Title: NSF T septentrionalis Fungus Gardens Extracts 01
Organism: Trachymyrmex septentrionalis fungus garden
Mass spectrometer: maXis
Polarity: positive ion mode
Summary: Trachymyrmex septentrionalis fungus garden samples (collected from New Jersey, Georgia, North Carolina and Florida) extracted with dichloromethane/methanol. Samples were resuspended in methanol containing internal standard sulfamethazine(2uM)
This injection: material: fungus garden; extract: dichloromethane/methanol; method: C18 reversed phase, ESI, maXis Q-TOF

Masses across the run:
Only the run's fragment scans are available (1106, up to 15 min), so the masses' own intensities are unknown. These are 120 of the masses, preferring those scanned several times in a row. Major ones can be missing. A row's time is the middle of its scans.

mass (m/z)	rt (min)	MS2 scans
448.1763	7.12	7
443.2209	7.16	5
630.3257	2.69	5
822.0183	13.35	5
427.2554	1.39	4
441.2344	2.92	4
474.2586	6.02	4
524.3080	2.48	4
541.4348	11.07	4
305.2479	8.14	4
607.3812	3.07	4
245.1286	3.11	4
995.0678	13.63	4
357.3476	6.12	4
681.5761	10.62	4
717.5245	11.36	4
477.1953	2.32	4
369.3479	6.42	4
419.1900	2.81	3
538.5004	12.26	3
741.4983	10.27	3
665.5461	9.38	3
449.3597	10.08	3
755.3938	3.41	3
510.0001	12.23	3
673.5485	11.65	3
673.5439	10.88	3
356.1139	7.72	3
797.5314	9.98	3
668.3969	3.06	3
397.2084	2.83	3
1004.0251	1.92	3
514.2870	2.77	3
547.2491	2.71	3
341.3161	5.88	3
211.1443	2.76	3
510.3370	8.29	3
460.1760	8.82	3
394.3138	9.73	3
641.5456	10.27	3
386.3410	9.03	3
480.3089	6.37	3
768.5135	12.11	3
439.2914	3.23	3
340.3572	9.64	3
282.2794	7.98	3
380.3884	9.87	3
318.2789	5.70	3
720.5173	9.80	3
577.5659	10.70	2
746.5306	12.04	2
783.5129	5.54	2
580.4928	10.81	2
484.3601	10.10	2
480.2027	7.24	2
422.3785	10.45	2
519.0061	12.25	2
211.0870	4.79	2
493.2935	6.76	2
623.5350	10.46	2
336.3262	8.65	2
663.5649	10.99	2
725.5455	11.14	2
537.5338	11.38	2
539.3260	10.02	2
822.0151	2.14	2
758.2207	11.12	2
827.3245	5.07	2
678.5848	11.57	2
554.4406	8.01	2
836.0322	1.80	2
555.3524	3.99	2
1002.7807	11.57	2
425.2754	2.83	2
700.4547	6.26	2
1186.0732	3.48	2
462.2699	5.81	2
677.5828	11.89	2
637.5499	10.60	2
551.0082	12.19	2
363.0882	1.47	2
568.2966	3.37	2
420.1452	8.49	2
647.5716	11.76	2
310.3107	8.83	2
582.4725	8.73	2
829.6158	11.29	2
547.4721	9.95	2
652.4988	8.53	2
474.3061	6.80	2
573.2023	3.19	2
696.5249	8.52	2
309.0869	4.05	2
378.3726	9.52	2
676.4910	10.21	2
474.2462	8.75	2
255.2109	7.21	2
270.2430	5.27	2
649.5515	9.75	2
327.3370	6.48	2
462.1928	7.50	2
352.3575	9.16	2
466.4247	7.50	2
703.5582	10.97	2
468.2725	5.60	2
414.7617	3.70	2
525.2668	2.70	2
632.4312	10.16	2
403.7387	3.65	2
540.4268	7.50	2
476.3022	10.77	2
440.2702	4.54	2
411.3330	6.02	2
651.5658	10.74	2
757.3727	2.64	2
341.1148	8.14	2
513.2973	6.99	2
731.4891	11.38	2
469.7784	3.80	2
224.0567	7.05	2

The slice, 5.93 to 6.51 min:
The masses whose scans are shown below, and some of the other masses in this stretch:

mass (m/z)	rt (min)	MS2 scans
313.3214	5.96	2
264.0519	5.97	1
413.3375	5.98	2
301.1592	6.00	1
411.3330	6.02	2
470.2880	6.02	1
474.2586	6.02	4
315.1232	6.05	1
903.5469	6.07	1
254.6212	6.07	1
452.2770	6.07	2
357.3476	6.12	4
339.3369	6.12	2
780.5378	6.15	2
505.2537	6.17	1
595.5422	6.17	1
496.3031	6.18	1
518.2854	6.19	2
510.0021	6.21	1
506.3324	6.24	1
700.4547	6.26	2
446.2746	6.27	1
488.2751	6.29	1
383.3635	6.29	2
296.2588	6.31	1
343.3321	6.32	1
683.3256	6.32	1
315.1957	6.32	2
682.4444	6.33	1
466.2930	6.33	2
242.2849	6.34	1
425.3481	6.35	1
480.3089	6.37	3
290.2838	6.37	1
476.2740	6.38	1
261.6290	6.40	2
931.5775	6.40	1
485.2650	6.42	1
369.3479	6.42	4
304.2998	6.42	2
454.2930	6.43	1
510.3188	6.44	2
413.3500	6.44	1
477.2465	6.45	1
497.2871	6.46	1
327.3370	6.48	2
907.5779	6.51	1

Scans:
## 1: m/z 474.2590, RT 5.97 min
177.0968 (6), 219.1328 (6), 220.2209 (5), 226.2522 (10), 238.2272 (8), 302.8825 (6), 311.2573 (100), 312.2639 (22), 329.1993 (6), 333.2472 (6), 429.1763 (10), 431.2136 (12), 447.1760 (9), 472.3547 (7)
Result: Tentatively the lipid LPE 16:1 (C21H42NO7P, [M+Na]+). Confidence 0.57.
Assigned peaks: 226.2522 C15H32N+; 311.2573 C19H35O3+

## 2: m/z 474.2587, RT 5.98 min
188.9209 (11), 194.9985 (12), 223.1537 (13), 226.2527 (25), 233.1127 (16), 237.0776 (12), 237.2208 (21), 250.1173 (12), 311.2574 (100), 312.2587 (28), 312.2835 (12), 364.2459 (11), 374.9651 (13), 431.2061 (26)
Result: Probably LPE 16:1, C21H42NO7P, as [M+Na]+. A better scan would help confirm this. Confidence 0.70.
Assigned peaks: 226.2527 C15H32N+; 237.2208 C16H29O+; 250.1173 C8H22NNaO4P+; 311.2574 C19H35O3+; 364.2459 C19H35NNaO4+

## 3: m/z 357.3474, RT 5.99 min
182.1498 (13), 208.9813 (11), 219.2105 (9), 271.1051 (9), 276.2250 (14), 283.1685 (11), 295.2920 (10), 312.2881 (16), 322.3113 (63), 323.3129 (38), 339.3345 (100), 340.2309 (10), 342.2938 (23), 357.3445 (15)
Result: Best ion formula, uncertain: C21H45N2O2+. A better scan would help confirm this.

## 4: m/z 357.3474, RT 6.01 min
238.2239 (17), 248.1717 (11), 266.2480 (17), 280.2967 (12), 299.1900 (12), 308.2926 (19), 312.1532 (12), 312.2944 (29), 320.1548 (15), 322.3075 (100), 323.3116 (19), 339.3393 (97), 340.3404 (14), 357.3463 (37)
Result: Best ion formula, uncertain: C21H45N2O2+. A better scan would help confirm this.

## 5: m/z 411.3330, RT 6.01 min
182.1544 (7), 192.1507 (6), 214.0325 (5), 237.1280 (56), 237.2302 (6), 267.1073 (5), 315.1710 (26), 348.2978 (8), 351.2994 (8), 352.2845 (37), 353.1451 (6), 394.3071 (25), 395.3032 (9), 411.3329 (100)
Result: Best ion formula, uncertain: C22H43N4O3+. A better scan would help confirm this.

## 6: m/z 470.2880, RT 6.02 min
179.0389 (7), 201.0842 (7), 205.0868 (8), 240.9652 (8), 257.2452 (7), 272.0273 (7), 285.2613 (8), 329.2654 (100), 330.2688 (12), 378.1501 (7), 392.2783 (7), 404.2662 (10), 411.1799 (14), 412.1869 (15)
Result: Best ion formula, uncertain: C21H45NO8P+.

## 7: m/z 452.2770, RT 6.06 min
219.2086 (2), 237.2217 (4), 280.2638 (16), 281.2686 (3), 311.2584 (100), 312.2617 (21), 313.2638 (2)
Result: Appears at about the same time as scan 2, and together they fit one molecule, C21H42NO7P, as [M+Na]+ there and [M+H]+ here. Level 3: LPE 16:1 | C21H42NO7P | [M+H]+.
Assigned peaks: 280.2638 C18H34NO+; 311.2584 C19H35O3+

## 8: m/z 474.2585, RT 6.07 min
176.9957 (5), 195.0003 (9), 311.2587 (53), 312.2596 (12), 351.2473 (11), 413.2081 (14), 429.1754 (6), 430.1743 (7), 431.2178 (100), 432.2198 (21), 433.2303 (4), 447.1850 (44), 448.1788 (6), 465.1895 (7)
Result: Tentatively the lipid LPE 16:1 (C21H42NO7P, [M+Na]+). Confidence 0.51.
Assigned peaks: 311.2587 C19H35O3+; 431.2178 C19H37NaO7P+ (C2H5N lost); 433.2303 C19H39NaO7P+ (C2H3N lost)

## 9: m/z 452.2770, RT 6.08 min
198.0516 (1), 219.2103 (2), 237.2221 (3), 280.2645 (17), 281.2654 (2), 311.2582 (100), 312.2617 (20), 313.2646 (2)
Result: Comes out with scan 2, and together they fit one molecule, C21H42NO7P, as [M+Na]+ there and [M+H]+ here. Level 3: LPE 16:1 | C21H42NO7P | [M+H]+.
Assigned peaks: 280.2645 C18H34NO+; 311.2582 C19H35O3+

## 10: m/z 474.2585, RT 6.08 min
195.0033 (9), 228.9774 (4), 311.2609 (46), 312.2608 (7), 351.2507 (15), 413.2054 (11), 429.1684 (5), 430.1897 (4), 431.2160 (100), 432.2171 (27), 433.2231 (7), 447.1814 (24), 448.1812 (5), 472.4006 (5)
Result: Tentatively the lipid LPE 16:1 (C21H42NO7P, [M+Na]+). Confidence 0.51.
Assigned peaks: 195.0033 C3H9NaO6P+; 351.2507 C19H36NaO4+; 413.2054 C19H35NaO6P+ (C2H7NO lost); 431.2160 C19H37NaO7P+ (C2H5N lost)

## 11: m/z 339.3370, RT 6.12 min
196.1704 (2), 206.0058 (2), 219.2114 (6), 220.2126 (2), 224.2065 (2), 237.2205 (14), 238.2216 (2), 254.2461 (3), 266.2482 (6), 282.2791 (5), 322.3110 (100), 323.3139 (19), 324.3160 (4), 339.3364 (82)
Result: C21H43N2O+; most likely C21H42N2O as [M+H]+. No structure assigned. Confidence 0.95.
Assigned peaks: 237.2205 C16H29O+; 266.2482 C17H32NO+ (C4H11N lost); 282.2791 C18H36NO+ (C3H7N lost); 322.3110 C21H40NO+ (NH3 lost); 339.3364 C21H43N2O+ (precursor)

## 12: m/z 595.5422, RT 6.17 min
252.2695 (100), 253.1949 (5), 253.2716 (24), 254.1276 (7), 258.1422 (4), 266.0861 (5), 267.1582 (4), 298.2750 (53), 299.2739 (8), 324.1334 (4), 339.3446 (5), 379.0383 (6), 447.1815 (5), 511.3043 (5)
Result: The ion at 298.2750 would be the monomer if this is a proton-bound dimer. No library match. Ranked ion formulas (unconfirmed): C36H71N2O4+ 0.23.

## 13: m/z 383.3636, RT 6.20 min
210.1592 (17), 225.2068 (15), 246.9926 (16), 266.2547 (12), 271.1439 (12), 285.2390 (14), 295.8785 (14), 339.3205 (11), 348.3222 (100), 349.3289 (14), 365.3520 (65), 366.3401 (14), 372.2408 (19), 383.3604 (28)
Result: Best ion formula, uncertain: C23H47N2O2+. A better scan would help confirm this.

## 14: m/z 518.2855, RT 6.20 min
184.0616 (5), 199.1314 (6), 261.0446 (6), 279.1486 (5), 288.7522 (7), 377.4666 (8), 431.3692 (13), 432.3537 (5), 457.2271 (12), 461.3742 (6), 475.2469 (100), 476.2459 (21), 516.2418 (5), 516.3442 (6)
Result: Best ion formula, uncertain: C23H46NNaO8P+.

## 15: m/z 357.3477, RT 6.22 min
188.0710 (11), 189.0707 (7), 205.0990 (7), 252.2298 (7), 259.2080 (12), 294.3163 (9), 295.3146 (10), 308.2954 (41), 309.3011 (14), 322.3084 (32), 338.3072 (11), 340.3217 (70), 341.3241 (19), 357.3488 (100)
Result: Best ion formula, uncertain: C21H45N2O2+. Confidence 0.81.
Assigned peaks: 294.3163 C20H40N+ (CH5NO2 lost); 308.2954 C20H38NO+; 340.3217 C21H42NO2+ (NH3 lost); 357.3488 C21H45N2O2+ (precursor)

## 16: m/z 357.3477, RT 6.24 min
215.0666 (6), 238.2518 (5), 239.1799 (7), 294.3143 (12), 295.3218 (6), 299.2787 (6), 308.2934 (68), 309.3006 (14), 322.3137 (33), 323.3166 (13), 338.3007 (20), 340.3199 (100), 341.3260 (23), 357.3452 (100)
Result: Best ion formula, uncertain: C21H45N2O2+. Confidence 0.83.
Assigned peaks: 238.2518 C16H32N+; 294.3143 C20H40N+ (CH5NO2 lost); 308.2934 C20H38NO+; 340.3199 C21H42NO2+ (NH3 lost); 357.3452 C21H45N2O2+ (precursor)

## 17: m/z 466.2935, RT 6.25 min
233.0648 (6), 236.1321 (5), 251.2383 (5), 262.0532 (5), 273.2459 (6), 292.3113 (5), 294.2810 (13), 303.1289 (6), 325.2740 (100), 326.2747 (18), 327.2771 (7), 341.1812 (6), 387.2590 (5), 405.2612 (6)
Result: [M+H]+ of LPE 17:1, C22H44NO7P (rule-based lipid annotation). The chain is known only by its carbons and double bonds.
Assigned peaks: 325.2740 C20H37O3+

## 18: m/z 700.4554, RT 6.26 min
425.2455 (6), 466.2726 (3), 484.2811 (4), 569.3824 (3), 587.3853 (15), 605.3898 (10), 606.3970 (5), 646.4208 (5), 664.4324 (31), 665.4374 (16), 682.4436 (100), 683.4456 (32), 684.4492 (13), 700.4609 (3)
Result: Best ion formula, uncertain: C37H67NO9P+. This ion alone may not settle the call. Confidence 0.52.
Assigned peaks: 425.2455 C23H38O5P+; 587.3853 C35H56O5P+; 646.4208 C37H61NO6P+ (3 H2O lost); 664.4324 C37H63NO7P+ (2 H2O lost); 682.4436 C37H65NO8P+ (H2O lost); 700.4609 C37H67NO9P+ (precursor)

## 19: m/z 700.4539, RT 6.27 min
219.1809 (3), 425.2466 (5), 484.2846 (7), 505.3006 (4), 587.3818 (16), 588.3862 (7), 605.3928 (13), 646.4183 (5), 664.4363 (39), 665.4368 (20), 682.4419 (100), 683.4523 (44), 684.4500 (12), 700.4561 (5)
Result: Best ion formula, uncertain: C37H67NO9P+. This ion alone may not settle the call. Confidence 0.62.
Assigned peaks: 425.2466 C23H38O5P+; 682.4419 C37H65NO8P+ (H2O lost); 683.4523 C37H66NO8P+•; 700.4561 C37H67NO9P+ (precursor)

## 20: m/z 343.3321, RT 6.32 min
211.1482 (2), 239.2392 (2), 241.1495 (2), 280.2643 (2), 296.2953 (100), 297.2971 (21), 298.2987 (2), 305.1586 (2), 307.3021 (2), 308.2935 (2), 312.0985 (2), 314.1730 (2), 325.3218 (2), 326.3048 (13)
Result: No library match. Ranked ion formulas (unconfirmed): C20H43N2O2+ 0.94. If right, neutral C20H42N2O2, [M+H]+. Assuming C20H43N2O2+: peaks explained: 326.3048 C20H40NO2+, 296.2953 C19H38NO+. Losses from the precursor: NH3 to 326.3048.

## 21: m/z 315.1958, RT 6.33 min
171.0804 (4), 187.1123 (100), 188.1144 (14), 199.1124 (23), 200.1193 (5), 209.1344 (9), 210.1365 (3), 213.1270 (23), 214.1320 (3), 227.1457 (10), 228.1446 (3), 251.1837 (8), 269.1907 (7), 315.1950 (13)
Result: [M+H]+ of C20H26O3; best candidate, uncertain: CC(C)c1ccc2c(c1)C(=O)CC1C(C)(C(=O)O)CCCC21C. Confidence 0.66.
Assigned peaks: 187.1123 C13H15O+; 199.1124 C14H15O+; 213.1270 C15H17O+; 269.1907 C19H25O+ (CH2O2 lost); 315.1950 C20H27O3+ (precursor)
Possible structures for C20H26O3 [M+H]+ (probability): CC(C)c1ccc2c(c1)C(=O)CC1C(C)(C(=O)O)CCCC21C 66%; CC(C)c1ccc2c(c1)C(=O)CC1C(C)(C)CCCC21C(=O)O 6%; CC(C)c1ccc2c(c1)C(=O)CC1C(C)(OC=O)CCCC21C 5%; CC(C)c1ccc2c(c1)CC(=O)C1C(C)(C(=O)O)CCCC21C 4%; CC(C)c1ccc2c(c1)C(=O)CC1(C)C(C(=O)O)CCCC21C 4%; not listed 15%

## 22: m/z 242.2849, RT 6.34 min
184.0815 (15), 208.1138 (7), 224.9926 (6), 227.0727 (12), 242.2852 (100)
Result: Best ion formula, uncertain: C16H36N+. A better scan would help confirm this.

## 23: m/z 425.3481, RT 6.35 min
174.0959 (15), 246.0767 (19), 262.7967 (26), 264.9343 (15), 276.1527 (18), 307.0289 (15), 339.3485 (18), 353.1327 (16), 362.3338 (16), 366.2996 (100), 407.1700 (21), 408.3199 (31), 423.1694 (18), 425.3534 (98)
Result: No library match. Ranked ion formulas (unconfirmed): C23H45N4O3+ 0.75. If right, neutral C23H44N4O3, [M+H]+. Assuming C23H45N4O3+: assigned product ions: 408.3199 C23H42N3O3+, 366.2996 C22H40NO3+, 339.3485 C20H43N4+. Losses from the precursor: C3H2O3 to 339.3485.

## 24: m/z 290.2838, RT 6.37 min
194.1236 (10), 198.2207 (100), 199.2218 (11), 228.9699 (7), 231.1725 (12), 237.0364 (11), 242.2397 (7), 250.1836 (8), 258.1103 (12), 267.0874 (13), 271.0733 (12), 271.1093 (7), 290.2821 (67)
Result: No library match. Ranked ion formulas (unconfirmed): C20H36N+ 0.14.

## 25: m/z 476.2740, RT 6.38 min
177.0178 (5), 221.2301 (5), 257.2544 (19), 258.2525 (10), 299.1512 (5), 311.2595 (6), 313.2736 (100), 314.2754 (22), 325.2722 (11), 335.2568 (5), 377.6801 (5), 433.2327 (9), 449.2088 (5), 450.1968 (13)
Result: Tentatively the lipid LPE 16:0 (C21H44NO7P, [M+Na]+). Confidence 0.57.
Assigned peaks: 313.2736 C19H37O3+; 335.2568 C19H36NaO3+; 433.2327 C19H39NaO7P+ (C2H5N lost)

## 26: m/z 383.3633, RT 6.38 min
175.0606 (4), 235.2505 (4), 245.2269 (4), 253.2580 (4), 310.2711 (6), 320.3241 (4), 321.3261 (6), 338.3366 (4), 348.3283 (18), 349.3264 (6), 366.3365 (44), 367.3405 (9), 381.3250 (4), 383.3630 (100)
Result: Best ion formula, uncertain: C23H47N2O2+. Confidence 0.86.
Assigned peaks: 321.3261 C21H41N2+ (C2H6O2 lost); 366.3365 C23H44NO2+ (NH3 lost); 383.3630 C23H47N2O2+ (precursor)

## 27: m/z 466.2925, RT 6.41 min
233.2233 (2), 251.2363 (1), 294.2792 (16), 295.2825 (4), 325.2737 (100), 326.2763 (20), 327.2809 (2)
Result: [M+H]+ of LPE 17:1, C22H44NO7P (rule-based lipid annotation).
Assigned peaks: 294.2792 C19H36NO+; 325.2737 C20H37O3+

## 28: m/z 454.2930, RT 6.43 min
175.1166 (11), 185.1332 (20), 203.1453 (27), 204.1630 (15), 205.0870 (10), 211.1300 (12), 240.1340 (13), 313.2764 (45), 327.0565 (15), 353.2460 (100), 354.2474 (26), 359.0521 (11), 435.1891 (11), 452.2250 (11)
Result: Appears at about the same time as scan 25, and together they fit one molecule, C21H44NO7P, as [M+Na]+ there and [M+H]+ here. Tentatively the lipid LPE 16:0 (C21H44NO7P, [M+H]+).

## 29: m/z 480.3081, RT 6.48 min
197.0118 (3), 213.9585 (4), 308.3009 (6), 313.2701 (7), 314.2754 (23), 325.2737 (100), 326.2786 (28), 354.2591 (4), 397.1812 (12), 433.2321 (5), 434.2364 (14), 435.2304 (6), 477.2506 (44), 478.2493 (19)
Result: Best ion formula, uncertain: C23H47NO7P+.

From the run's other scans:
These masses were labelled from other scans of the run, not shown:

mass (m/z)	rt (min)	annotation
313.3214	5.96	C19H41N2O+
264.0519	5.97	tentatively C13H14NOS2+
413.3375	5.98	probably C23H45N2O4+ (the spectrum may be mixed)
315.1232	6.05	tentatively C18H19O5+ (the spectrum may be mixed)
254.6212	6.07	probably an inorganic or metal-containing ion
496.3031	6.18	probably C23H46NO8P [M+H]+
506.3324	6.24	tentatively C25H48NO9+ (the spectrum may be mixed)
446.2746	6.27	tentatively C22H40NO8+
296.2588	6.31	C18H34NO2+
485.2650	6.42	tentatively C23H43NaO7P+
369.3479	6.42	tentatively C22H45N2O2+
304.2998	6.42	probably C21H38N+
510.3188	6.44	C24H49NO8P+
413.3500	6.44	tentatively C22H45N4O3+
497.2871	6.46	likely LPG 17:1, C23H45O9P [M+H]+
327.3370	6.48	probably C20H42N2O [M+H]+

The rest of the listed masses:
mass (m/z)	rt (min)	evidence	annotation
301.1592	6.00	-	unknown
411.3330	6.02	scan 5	tentatively C22H43N4O3+
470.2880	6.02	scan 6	tentatively C21H45NO8P+
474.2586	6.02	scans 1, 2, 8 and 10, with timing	probably [M+Na]+ of the molecule that gives 452.2770 (LPE 16:1)
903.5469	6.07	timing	probably [2M+H]+ of the molecule that gives 452.2770 (LPE 16:1)
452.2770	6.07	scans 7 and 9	LPE 16:1, C21H42NO7P [M+H]+
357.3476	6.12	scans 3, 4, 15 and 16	tentatively C21H45N2O2+
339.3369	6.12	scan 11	probably C21H42N2O [M+H]+
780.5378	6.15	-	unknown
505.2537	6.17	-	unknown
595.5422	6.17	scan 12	unknown
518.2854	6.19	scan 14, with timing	probably [M+Na]+ of the molecule that gives 496.3031 (C23H46NO8P)
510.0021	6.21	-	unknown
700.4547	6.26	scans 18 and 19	tentatively C37H67NO9P+
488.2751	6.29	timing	probably [M+Na]+ of the molecule that gives 466.2930 (LPE 17:1)
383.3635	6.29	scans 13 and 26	tentatively C23H47N2O2+
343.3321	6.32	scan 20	unknown
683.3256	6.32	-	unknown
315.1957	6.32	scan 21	tentatively CC(C)c1ccc2c(c1)C(=O)CC1C(C)(C(=O)O)CCCC21C, C20H26O3 [M+H]+
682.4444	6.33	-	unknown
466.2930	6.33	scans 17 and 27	LPE 17:1, C22H44NO7P [M+H]+
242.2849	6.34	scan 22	tentatively C16H36N+
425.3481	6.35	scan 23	unknown
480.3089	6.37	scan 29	tentatively C23H47NO7P+
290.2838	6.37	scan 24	unknown
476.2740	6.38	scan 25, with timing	probably [M+Na]+ of the molecule that gives 454.2930 (tentatively LPE 16:0)
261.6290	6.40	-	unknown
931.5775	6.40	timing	probably [2M+H]+ of the molecule that gives 466.2930 (LPE 17:1)
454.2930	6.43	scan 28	tentatively LPE 16:0, C21H44NO7P [M+H]+
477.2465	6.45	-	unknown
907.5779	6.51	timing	probably [2M+H]+ of the molecule that gives 454.2930 (tentatively LPE 16:0)

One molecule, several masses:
- At 6.07 min, 3 masses probably come from one molecule, LPE 16:1 (C21H42NO7P): 452.2770 [M+H]+, 474.2586 [M+Na]+ and 903.5469 [2M+H]+.
- At 6.18 min, 2 masses probably come from one molecule, C23H46NO8P: 496.3031 [M+H]+ and 518.2854 [M+Na]+.
- At 6.33 min, 3 masses probably come from one molecule, LPE 17:1 (C22H44NO7P): 466.2930 [M+H]+, 488.2751 [M+Na]+ and 931.5775 [2M+H]+.
- At 6.43 min, 3 masses probably come from one molecule, tentatively LPE 16:0 (C21H44NO7P): 454.2930 [M+H]+, 476.2740 [M+Na]+ and 907.5779 [2M+H]+.